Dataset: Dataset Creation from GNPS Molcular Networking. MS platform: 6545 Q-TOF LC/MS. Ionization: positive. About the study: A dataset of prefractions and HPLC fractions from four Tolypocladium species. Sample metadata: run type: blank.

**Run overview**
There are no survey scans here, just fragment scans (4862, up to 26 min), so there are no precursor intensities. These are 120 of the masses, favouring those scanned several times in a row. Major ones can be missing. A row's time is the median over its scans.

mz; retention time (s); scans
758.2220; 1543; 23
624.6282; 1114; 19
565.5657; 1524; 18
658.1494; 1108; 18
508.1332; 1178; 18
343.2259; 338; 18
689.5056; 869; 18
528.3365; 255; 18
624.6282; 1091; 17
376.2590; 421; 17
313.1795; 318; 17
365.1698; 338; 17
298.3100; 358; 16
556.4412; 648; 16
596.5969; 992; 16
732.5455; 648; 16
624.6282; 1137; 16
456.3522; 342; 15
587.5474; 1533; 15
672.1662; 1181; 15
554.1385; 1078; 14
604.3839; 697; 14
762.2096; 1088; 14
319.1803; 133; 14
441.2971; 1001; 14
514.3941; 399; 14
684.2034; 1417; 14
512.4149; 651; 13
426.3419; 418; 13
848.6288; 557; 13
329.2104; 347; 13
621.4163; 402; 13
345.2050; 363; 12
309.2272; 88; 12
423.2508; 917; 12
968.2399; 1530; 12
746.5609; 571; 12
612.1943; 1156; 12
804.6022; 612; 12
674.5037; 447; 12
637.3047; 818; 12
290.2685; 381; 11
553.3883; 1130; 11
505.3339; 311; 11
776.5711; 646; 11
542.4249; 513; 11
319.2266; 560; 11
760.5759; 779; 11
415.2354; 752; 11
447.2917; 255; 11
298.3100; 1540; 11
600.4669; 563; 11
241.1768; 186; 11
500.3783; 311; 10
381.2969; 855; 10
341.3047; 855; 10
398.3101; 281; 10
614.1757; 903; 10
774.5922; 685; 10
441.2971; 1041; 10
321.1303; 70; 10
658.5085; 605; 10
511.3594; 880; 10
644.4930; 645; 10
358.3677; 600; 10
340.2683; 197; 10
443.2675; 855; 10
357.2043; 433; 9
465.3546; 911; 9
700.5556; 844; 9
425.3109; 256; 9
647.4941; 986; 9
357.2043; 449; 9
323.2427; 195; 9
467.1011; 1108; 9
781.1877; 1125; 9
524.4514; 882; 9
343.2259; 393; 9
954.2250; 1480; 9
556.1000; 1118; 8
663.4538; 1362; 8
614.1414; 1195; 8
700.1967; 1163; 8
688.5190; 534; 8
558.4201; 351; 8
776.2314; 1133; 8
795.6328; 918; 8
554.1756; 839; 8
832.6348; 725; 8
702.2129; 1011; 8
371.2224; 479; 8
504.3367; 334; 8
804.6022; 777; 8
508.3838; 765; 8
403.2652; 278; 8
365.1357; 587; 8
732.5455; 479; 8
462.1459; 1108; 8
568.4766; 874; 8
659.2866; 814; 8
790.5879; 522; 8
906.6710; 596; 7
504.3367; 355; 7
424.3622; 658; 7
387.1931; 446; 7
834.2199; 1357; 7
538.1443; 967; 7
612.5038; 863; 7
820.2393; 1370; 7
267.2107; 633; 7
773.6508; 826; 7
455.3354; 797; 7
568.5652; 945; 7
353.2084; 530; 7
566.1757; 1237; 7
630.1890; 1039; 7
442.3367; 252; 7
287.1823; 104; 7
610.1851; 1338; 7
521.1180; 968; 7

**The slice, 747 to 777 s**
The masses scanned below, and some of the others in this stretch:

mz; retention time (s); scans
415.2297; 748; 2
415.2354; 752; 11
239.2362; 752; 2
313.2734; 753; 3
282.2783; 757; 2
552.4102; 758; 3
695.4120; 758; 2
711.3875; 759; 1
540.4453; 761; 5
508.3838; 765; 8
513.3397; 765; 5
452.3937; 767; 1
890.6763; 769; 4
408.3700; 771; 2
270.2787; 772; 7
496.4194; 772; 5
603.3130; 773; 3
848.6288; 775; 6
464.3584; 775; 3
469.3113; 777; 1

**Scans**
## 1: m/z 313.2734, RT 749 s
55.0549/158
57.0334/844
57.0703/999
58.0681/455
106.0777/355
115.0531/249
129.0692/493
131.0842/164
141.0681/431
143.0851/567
Best ion formula, uncertain: C19H37O3+.

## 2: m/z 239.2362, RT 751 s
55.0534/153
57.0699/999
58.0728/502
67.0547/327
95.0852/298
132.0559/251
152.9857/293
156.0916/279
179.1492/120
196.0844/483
Ion formula C16H31O+; adduct and structure open. Much of the strong signal is not assigned to this ion.

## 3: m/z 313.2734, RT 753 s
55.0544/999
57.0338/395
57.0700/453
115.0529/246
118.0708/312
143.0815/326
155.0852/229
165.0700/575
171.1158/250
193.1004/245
Ion formula C19H37O3+; adduct and structure open.

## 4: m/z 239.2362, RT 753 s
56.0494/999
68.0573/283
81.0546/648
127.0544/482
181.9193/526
Best ion formula, uncertain: C16H31O+. This scan alone may not settle the call. Much of the strong signal is not assigned to this ion.

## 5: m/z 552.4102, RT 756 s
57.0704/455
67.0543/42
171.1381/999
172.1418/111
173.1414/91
Best ion formula, uncertain: C28H58NO9+.
Peak formulas, by exact mass:
- 171.1381: C10H19O2+
- 67.0543: C5H7+
- 57.0704: C4H9+
Possible structures for C28H54O9 [M+NH4]+ (probability):
- 31% CCCCC(CC)C(=O)OCCOCCOCCOCCOCCOCCOC(=O)C(CC)CCCC
- 3% CCCCCCCC(=O)OCCOCCOCCOCCOCCOCCOC(=O)C(CC)CCCC
- 66% not listed

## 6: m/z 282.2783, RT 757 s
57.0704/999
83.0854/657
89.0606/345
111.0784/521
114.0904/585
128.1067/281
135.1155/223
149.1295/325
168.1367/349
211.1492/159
C18H36NO+; most likely C18H35NO as [M+H]+. No structure assigned.
Peak formulas, by exact mass:
- 128.1067: C7H14NO+ loss of C11H22
- 114.0904: C6H12NO+ loss of C12H24
- 83.0854: C6H11+ loss of C12H25NO
- 57.0704: C4H9+

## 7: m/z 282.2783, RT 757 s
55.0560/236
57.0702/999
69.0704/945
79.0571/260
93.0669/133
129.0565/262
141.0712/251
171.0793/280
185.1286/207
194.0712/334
Ion formula C18H36NO+; adduct and structure open.

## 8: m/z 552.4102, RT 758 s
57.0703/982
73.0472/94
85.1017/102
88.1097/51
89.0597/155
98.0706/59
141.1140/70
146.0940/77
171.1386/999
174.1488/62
Best ion formula, uncertain: C28H58NO9+.
Peak formulas, by exact mass:
- 174.1488: C9H20NO2+
- 171.1386: C10H19O2+
- 89.0597: C4H9O2+
- 85.1017: C6H13+
- 57.0703: C4H9+
Possible structures for C28H54O9 [M+NH4]+ (probability):
- 31% CCCCC(CC)C(=O)OCCOCCOCCOCCOCCOCCOC(=O)C(CC)CCCC
- 3% CCCCCCCC(=O)OCCOCCOCCOCCOCCOCCOC(=O)C(CC)CCCC
- 66% not listed

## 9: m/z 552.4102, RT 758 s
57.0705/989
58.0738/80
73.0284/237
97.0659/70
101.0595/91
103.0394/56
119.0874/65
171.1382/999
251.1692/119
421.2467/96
Best ion formula, uncertain: C28H58NO9+.
Peak formulas, by exact mass:
- 171.1382: C10H19O2+
- 103.0394: C4H7O3+
- 101.0595: C5H9O2+
- 73.0284: C3H5O2+
- 57.0705: C4H9+
Possible structures for C28H54O9 [M+NH4]+ (probability):
- 31% CCCCC(CC)C(=O)OCCOCCOCCOCCOCCOCCOC(=O)C(CC)CCCC
- 3% CCCCCCCC(=O)OCCOCCOCCOCCOCCOCCOC(=O)C(CC)CCCC
- 66% not listed

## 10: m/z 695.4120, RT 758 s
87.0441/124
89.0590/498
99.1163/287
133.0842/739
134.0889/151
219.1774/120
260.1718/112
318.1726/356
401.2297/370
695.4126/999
Low-mass fragments fit 99.1163 C7H15+, 89.0590 C4H9O2+, 87.0441 C4H7O2+. No formula scored well. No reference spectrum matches.

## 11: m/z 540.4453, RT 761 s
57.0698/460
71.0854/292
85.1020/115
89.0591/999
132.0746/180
Tentatively CCCCCCCCCCCCCCOCCOCCOCCOCCOCCOCCOCCO or a related isomer (C28H58O8, [M+NH4]+). Likely class: Organooxygen compounds.
Peak formulas, by exact mass:
- 85.1020: C6H13+
- 71.0854: C5H11+
- 57.0698: C4H9+

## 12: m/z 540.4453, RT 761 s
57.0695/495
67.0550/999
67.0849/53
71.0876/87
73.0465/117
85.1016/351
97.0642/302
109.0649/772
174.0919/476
Best ion formula, uncertain: C28H62NO8+. Likely class: Organooxygen compounds. This scan alone may not settle the call.
Peak formulas, by exact mass:
- 174.0919: C11H12NO+
- 109.0649: C7H9O+
- 97.0642: C6H9O+
- 85.1016: C6H13+
- 67.0550: C5H7+
- 57.0695: C4H9+

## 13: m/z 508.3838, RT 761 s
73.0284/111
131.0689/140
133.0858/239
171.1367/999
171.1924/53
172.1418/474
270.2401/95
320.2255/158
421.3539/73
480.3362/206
C26H54NO8+; most likely C26H50O8 as [M+NH4]+. No structure assigned. This scan alone may not settle the call.
Peak formulas, by exact mass:
- 171.1367: C10H19O2+
- 133.0858: C6H13O3+
- 73.0284: C3H5O2+
Possible structures for C26H50O8 [M+NH4]+ (probability):
- 42% CCCCC(CC)C(=O)OCCOCCOCCOCCOCCOC(=O)C(CC)CCCC
- 3% CCCCCCCC(=O)OCCOCCOCCOCCOCCOC(=O)C(CC)CCCC
- 55% not listed

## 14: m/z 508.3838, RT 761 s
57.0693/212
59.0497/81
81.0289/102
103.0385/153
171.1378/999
C26H54NO8+; most likely C26H50O8 as [M+NH4]+. No structure assigned.
Peak formulas, by exact mass:
- 171.1378: C10H19O2+
- 103.0385: C4H7O3+
- 59.0497: C3H7O+
- 57.0693: C4H9+
Possible structures for C26H50O8 [M+NH4]+ (probability):
- 46% CCCCC(CC)C(=O)OCCOCCOCCOCCOCCOC(=O)C(CC)CCCC
- 3% CCCCCCCC(=O)OCCOCCOCCOCCOCCOC(=O)C(CC)CCCC
- 51% not listed

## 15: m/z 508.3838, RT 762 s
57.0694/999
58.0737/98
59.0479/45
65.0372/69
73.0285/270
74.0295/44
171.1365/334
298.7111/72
C26H54NO8+; most likely C26H50O8 as [M+NH4]+. No structure assigned. This scan alone may not settle the call.
Peak formulas, by exact mass:
- 73.0285: C3H5O2+
- 57.0694: C4H9+
Possible structures for C26H50O8 [M+NH4]+ (probability):
- 42% CCCCC(CC)C(=O)OCCOCCOCCOCCOCCOC(=O)C(CC)CCCC
- 3% CCCCCCCC(=O)OCCOCCOCCOCCOCCOC(=O)C(CC)CCCC
- 55% not listed

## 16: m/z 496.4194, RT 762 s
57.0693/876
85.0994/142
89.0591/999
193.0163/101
Tentatively 3,6,9,12,15,18-Hexaoxadotriacontan-1-ol, CCCCCCCCCCCCCCOCCOCCOCCOCCOCCOCCO or a related isomer (C26H54O7, [M+NH4]+). This scan alone may not settle the call.
Peak formulas, by exact mass:
- 57.0693: C4H9+

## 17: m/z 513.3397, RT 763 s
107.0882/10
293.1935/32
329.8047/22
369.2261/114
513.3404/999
Comes out with scan 13, and the two masses fit one molecule, C26H50O8, as [M+NH4]+ there and [M+Na]+ here. So this ion is probably C26H50NaO8+.
Peak formulas, by exact mass:
- 513.3404: C26H50NaO8+ (precursor)
- 369.2261: C18H34NaO6+ loss of C8H16O2
Possible structures for C26H50O8 [M+Na]+ (probability):
- 11% bis[2-(2-butoxyethoxy)ethyl] decanedioate, CCCCOCCOCCOC(=O)CCCCCCCCC(=O)OCCOCCOCCCC
- 89% not listed

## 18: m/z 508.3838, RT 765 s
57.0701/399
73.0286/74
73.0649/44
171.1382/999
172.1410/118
C26H54NO8+; most likely C26H50O8 as [M+NH4]+. No structure assigned.
Peak formulas, by exact mass:
- 171.1382: C10H19O2+
- 73.0649: C4H9O+
- 73.0286: C3H5O2+
- 57.0701: C4H9+
Possible structures for C26H50O8 [M+NH4]+ (probability):
- 46% CCCCC(CC)C(=O)OCCOCCOCCOCCOCCOC(=O)C(CC)CCCC
- 3% CCCCCCCC(=O)OCCOCCOCCOCCOCCOC(=O)C(CC)CCCC
- 51% not listed

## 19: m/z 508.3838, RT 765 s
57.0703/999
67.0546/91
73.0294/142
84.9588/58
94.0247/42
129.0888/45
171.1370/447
Tentatively CCCCC(CC)C(=O)OCCOCCOCCOCCOCCOC(=O)C(CC)CCCC (C26H50O8, [M+NH4]+).
Peak formulas, by exact mass:
- 171.1370: C10H19O2+
- 67.0546: C5H7+
- 57.0703: C4H9+
Possible structures for C26H50O8 [M+NH4]+ (probability):
- 54% CCCCC(CC)C(=O)OCCOCCOCCOCCOCCOC(=O)C(CC)CCCC
- 7% CCCCCCCC(=O)OCCOCCOCCOCCOCCOC(=O)C(CC)CCCC
- 39% not listed

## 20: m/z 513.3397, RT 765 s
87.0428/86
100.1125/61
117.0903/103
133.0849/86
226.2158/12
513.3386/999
Comes out with scan 19, and together they fit one molecule, C26H50O8, as [M+NH4]+ there and [M+Na]+ here. That would make the ion C26H50NaO8+.
Peak formulas, by exact mass:
- 513.3386: C26H50NaO8+ (precursor)
- 133.0849: C6H13O3+
- 117.0903: C6H13O2+
Possible structures for C26H50O8 [M+Na]+ (probability):
- 11% bis[2-(2-butoxyethoxy)ethyl] decanedioate, CCCCOCCOCCOC(=O)CCCCCCCCC(=O)OCCOCCOCCCC
- 89% not listed

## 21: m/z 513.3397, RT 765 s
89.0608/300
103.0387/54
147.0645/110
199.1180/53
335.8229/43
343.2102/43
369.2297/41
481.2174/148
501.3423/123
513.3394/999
Appears at about the same time as scan 19, and together they fit one molecule, C26H50O8, as [M+NH4]+ there and [M+Na]+ here. That would make the ion C26H50NaO8+.

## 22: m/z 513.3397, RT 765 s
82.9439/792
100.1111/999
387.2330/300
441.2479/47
Elutes with scan 19, and the two masses fit one molecule, C26H50O8, as [M+NH4]+ there and [M+Na]+ here. The ion is then C26H50NaO8+.

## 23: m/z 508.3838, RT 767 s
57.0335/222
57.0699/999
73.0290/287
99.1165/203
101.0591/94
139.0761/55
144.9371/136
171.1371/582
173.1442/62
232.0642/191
Tentatively CCCCC(CC)C(=O)OCCOCCOCCOCCOCCOC(=O)C(CC)CCCC (C26H50O8, [M+NH4]+).
Peak formulas, by exact mass:
- 171.1371: C10H19O2+
- 139.0761: C8H11O2+
- 101.0591: C5H9O2+
- 99.1165: C7H15+
- 73.0290: C3H5O2+
- 57.0699: C4H9+
- 57.0335: C3H5O+
Possible structures for C26H50O8 [M+NH4]+ (probability):
- 52% CCCCC(CC)C(=O)OCCOCCOCCOCCOCCOC(=O)C(CC)CCCC
- 7% CCCCCCCC(=O)OCCOCCOCCOCCOCCOC(=O)C(CC)CCCC
- 41% not listed

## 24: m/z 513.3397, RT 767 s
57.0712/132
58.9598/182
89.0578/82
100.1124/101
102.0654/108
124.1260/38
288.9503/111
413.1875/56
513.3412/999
Comes out with scan 19, and the two masses fit one molecule, C26H50O8, as [M+NH4]+ there and [M+Na]+ here. So this ion is probably C26H50NaO8+.

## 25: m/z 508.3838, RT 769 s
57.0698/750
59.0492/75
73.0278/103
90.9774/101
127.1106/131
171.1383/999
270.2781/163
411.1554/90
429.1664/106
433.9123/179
C26H54NO8+; most likely C26H50O8 as [M+NH4]+. No structure assigned.
Peak formulas, by exact mass:
- 270.2781: C17H36NO+
- 171.1383: C10H19O2+
- 127.1106: C8H15O+
- 73.0278: C3H5O2+
- 59.0492: C3H7O+
- 57.0698: C4H9+
Possible structures for C26H50O8 [M+NH4]+ (probability):
- 46% CCCCC(CC)C(=O)OCCOCCOCCOCCOCCOC(=O)C(CC)CCCC
- 3% CCCCCCCC(=O)OCCOCCOCCOCCOCCOC(=O)C(CC)CCCC
- 51% not listed

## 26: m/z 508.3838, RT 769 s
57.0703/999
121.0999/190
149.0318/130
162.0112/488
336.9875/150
C26H54NO8+; most likely C26H50O8 as [M+NH4]+. No structure assigned. This scan alone may not settle the call.
Peak formulas, by exact mass:
- 57.0703: C4H9+
Possible structures for C26H50O8 [M+NH4]+ (probability):
- 42% CCCCC(CC)C(=O)OCCOCCOCCOCCOCCOC(=O)C(CC)CCCC
- 3% CCCCCCCC(=O)OCCOCCOCCOCCOCCOC(=O)C(CC)CCCC
- 55% not listed

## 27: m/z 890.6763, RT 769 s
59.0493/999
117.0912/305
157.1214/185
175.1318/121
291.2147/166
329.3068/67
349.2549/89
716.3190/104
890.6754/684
Low-mass fragments fit 117.0912 C6H13O2+, 59.0493 C3H7O+. No formula scored well. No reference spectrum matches.

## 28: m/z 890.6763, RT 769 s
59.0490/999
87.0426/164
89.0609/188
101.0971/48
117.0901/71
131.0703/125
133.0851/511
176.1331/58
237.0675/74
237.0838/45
Best ion formula, uncertain: C45H96NO15+.
Peak formulas, by exact mass:
- 133.0851: C6H13O3+
- 131.0703: C6H11O3+
- 117.0901: C6H13O2+
- 59.0490: C3H7O+
Possible structures for C45H92O15 [M+NH4]+ (probability):
- 43% CCCCCCCCCCCCCCCCCOCCOCCOCCOCCOCCOCCOCCOCCOCCOCCOCCOCCOCCOCCO
- 57% not listed

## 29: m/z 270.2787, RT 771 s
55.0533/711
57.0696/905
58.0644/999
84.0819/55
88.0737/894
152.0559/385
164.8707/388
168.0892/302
C17H36NO+; most likely C17H35NO as [M+H]+. No structure assigned.
Peak formulas, by exact mass:
- 58.0644: C3H8N+
- 57.0696: C4H9+
- 55.0533: C4H7+
Possible structures for C17H35NO [M+H]+ (probability):
- 43% 4-tridecylmorpholine, CCCCCCCCCCCCCN1CCOCC1
- 5% 4-(11-methyldodecyl)morpholine, CC(C)CCCCCCCCCCN1CCOCC1
- 4% 4-(10-methyldodecyl)morpholine, CCC(C)CCCCCCCCCN1CCOCC1
- 48% not listed

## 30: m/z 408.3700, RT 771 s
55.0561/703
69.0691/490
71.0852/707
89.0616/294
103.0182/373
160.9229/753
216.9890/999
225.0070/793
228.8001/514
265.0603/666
Best ion formula, uncertain: C22H50NO5+. This scan alone may not settle the call. Much of the strong signal is not assigned to this ion.

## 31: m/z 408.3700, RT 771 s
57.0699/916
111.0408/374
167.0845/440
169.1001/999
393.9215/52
Best ion formula, uncertain: C22H50NO5+. This scan alone may not settle the call.

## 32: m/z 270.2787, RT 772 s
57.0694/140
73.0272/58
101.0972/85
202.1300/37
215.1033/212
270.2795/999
Best ion formula, uncertain: C17H36NO+.

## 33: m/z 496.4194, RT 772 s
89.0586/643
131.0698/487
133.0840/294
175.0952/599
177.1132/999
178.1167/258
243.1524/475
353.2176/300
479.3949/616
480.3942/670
C26H58NO7+; most likely C26H54O7 as [M+NH4]+. No structure assigned.

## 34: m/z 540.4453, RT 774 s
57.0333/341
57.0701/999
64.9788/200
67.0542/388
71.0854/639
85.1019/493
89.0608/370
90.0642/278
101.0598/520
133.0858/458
C28H62NO8+; most likely C28H58O8 as [M+NH4]+. No structure assigned. Likely class: Organooxygen compounds.
Peak formulas, by exact mass:
- 101.0598: C5H9O2+
- 85.1019: C6H13+
- 71.0854: C5H11+
- 67.0542: C5H7+
- 57.0701: C4H9+
- 57.0333: C3H5O+
Possible structures for C28H58O8 [M+NH4]+ (probability):
- 13% CCCCCCCCCCCCCCOCCOCCOCCOCCOCCOCCOCCO
- 10% CCCCCCCCCCOCC(C)OCC(C)OCC(C)OCC(C)OCCOCCOCCO (in silico)
- 7% CCCCCCCCCCCCOCC(C)OCC(C)OCCOCCOCCOCCOCCO
- 70% not listed

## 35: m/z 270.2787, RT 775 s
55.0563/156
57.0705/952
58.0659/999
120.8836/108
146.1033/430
Ion formula C17H36NO+; adduct and structure open.
Peak formulas, by exact mass:
- 58.0659: C3H8N+
- 57.0705: C4H9+

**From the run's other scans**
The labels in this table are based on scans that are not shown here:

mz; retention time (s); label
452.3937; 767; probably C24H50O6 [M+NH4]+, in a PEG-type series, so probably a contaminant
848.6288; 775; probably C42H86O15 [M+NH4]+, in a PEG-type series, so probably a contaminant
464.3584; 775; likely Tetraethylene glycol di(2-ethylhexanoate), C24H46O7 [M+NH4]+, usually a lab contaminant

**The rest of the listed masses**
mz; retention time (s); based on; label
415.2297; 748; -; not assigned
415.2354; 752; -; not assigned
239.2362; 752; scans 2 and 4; probably C16H31O+ (the spectrum may be mixed)
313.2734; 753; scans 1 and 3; tentatively C19H37O3+
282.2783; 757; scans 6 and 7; probably C18H35NO [M+H]+
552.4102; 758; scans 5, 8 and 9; tentatively C28H58NO9+, in a PEG-type series, so probably a contaminant
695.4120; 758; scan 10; not assigned
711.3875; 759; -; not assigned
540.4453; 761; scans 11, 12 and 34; tentatively CCCCCCCCCCCCCCOCCOCCOCCOCCOCCOCCOCCO or an isomer, C28H58O8 [M+NH4]+, usually a lab contaminant
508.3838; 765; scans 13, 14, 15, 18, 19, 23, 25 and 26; tentatively CCCCC(CC)C(=O)OCCOCCOCCOCCOCCOC(=O)C(CC)CCCC, C26H50O8 [M+NH4]+, usually a lab contaminant
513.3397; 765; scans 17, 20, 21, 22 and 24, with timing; probably [M+Na]+ of the molecule that gives 508.3838 (tentatively CCCCC(CC)C(=O)OCCOCCOCCOCCOCCOC(=O)C(CC)CCCC), usually a lab contaminant
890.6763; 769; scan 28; tentatively C45H96NO15+
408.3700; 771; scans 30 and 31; tentatively C22H50NO5+ (the spectrum may be mixed), in a PEG-type series, so probably a contaminant
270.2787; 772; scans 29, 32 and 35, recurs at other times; probably C17H35NO [M+H]+ (perhaps background, or a peak's tail)
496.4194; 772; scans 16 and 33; tentatively 3,6,9,12,15,18-Hexaoxadotriacontan-1-ol or an isomer, C26H54O7 [M+NH4]+, usually a lab contaminant
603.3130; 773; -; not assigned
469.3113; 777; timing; probably [M+Na]+ of the molecule that gives 464.3584 (likely Tetraethylene glycol di(2-ethylhexanoate)), usually a lab contaminant

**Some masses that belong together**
- At 765 s, 2 masses probably come from one molecule, tentatively CCCCC(CC)C(=O)OCCOCCOCCOCCOCCOC(=O)C(CC)CCCC (C26H50O8), usually a lab contaminant: 508.3838 [M+NH4]+ and 513.3397 [M+Na]+.
- At 775 s, 2 masses probably come from one molecule, likely Tetraethylene glycol di(2-ethylhexanoate) (C24H46O7), usually a lab contaminant: 464.3584 [M+NH4]+ and 469.3113 [M+Na]+.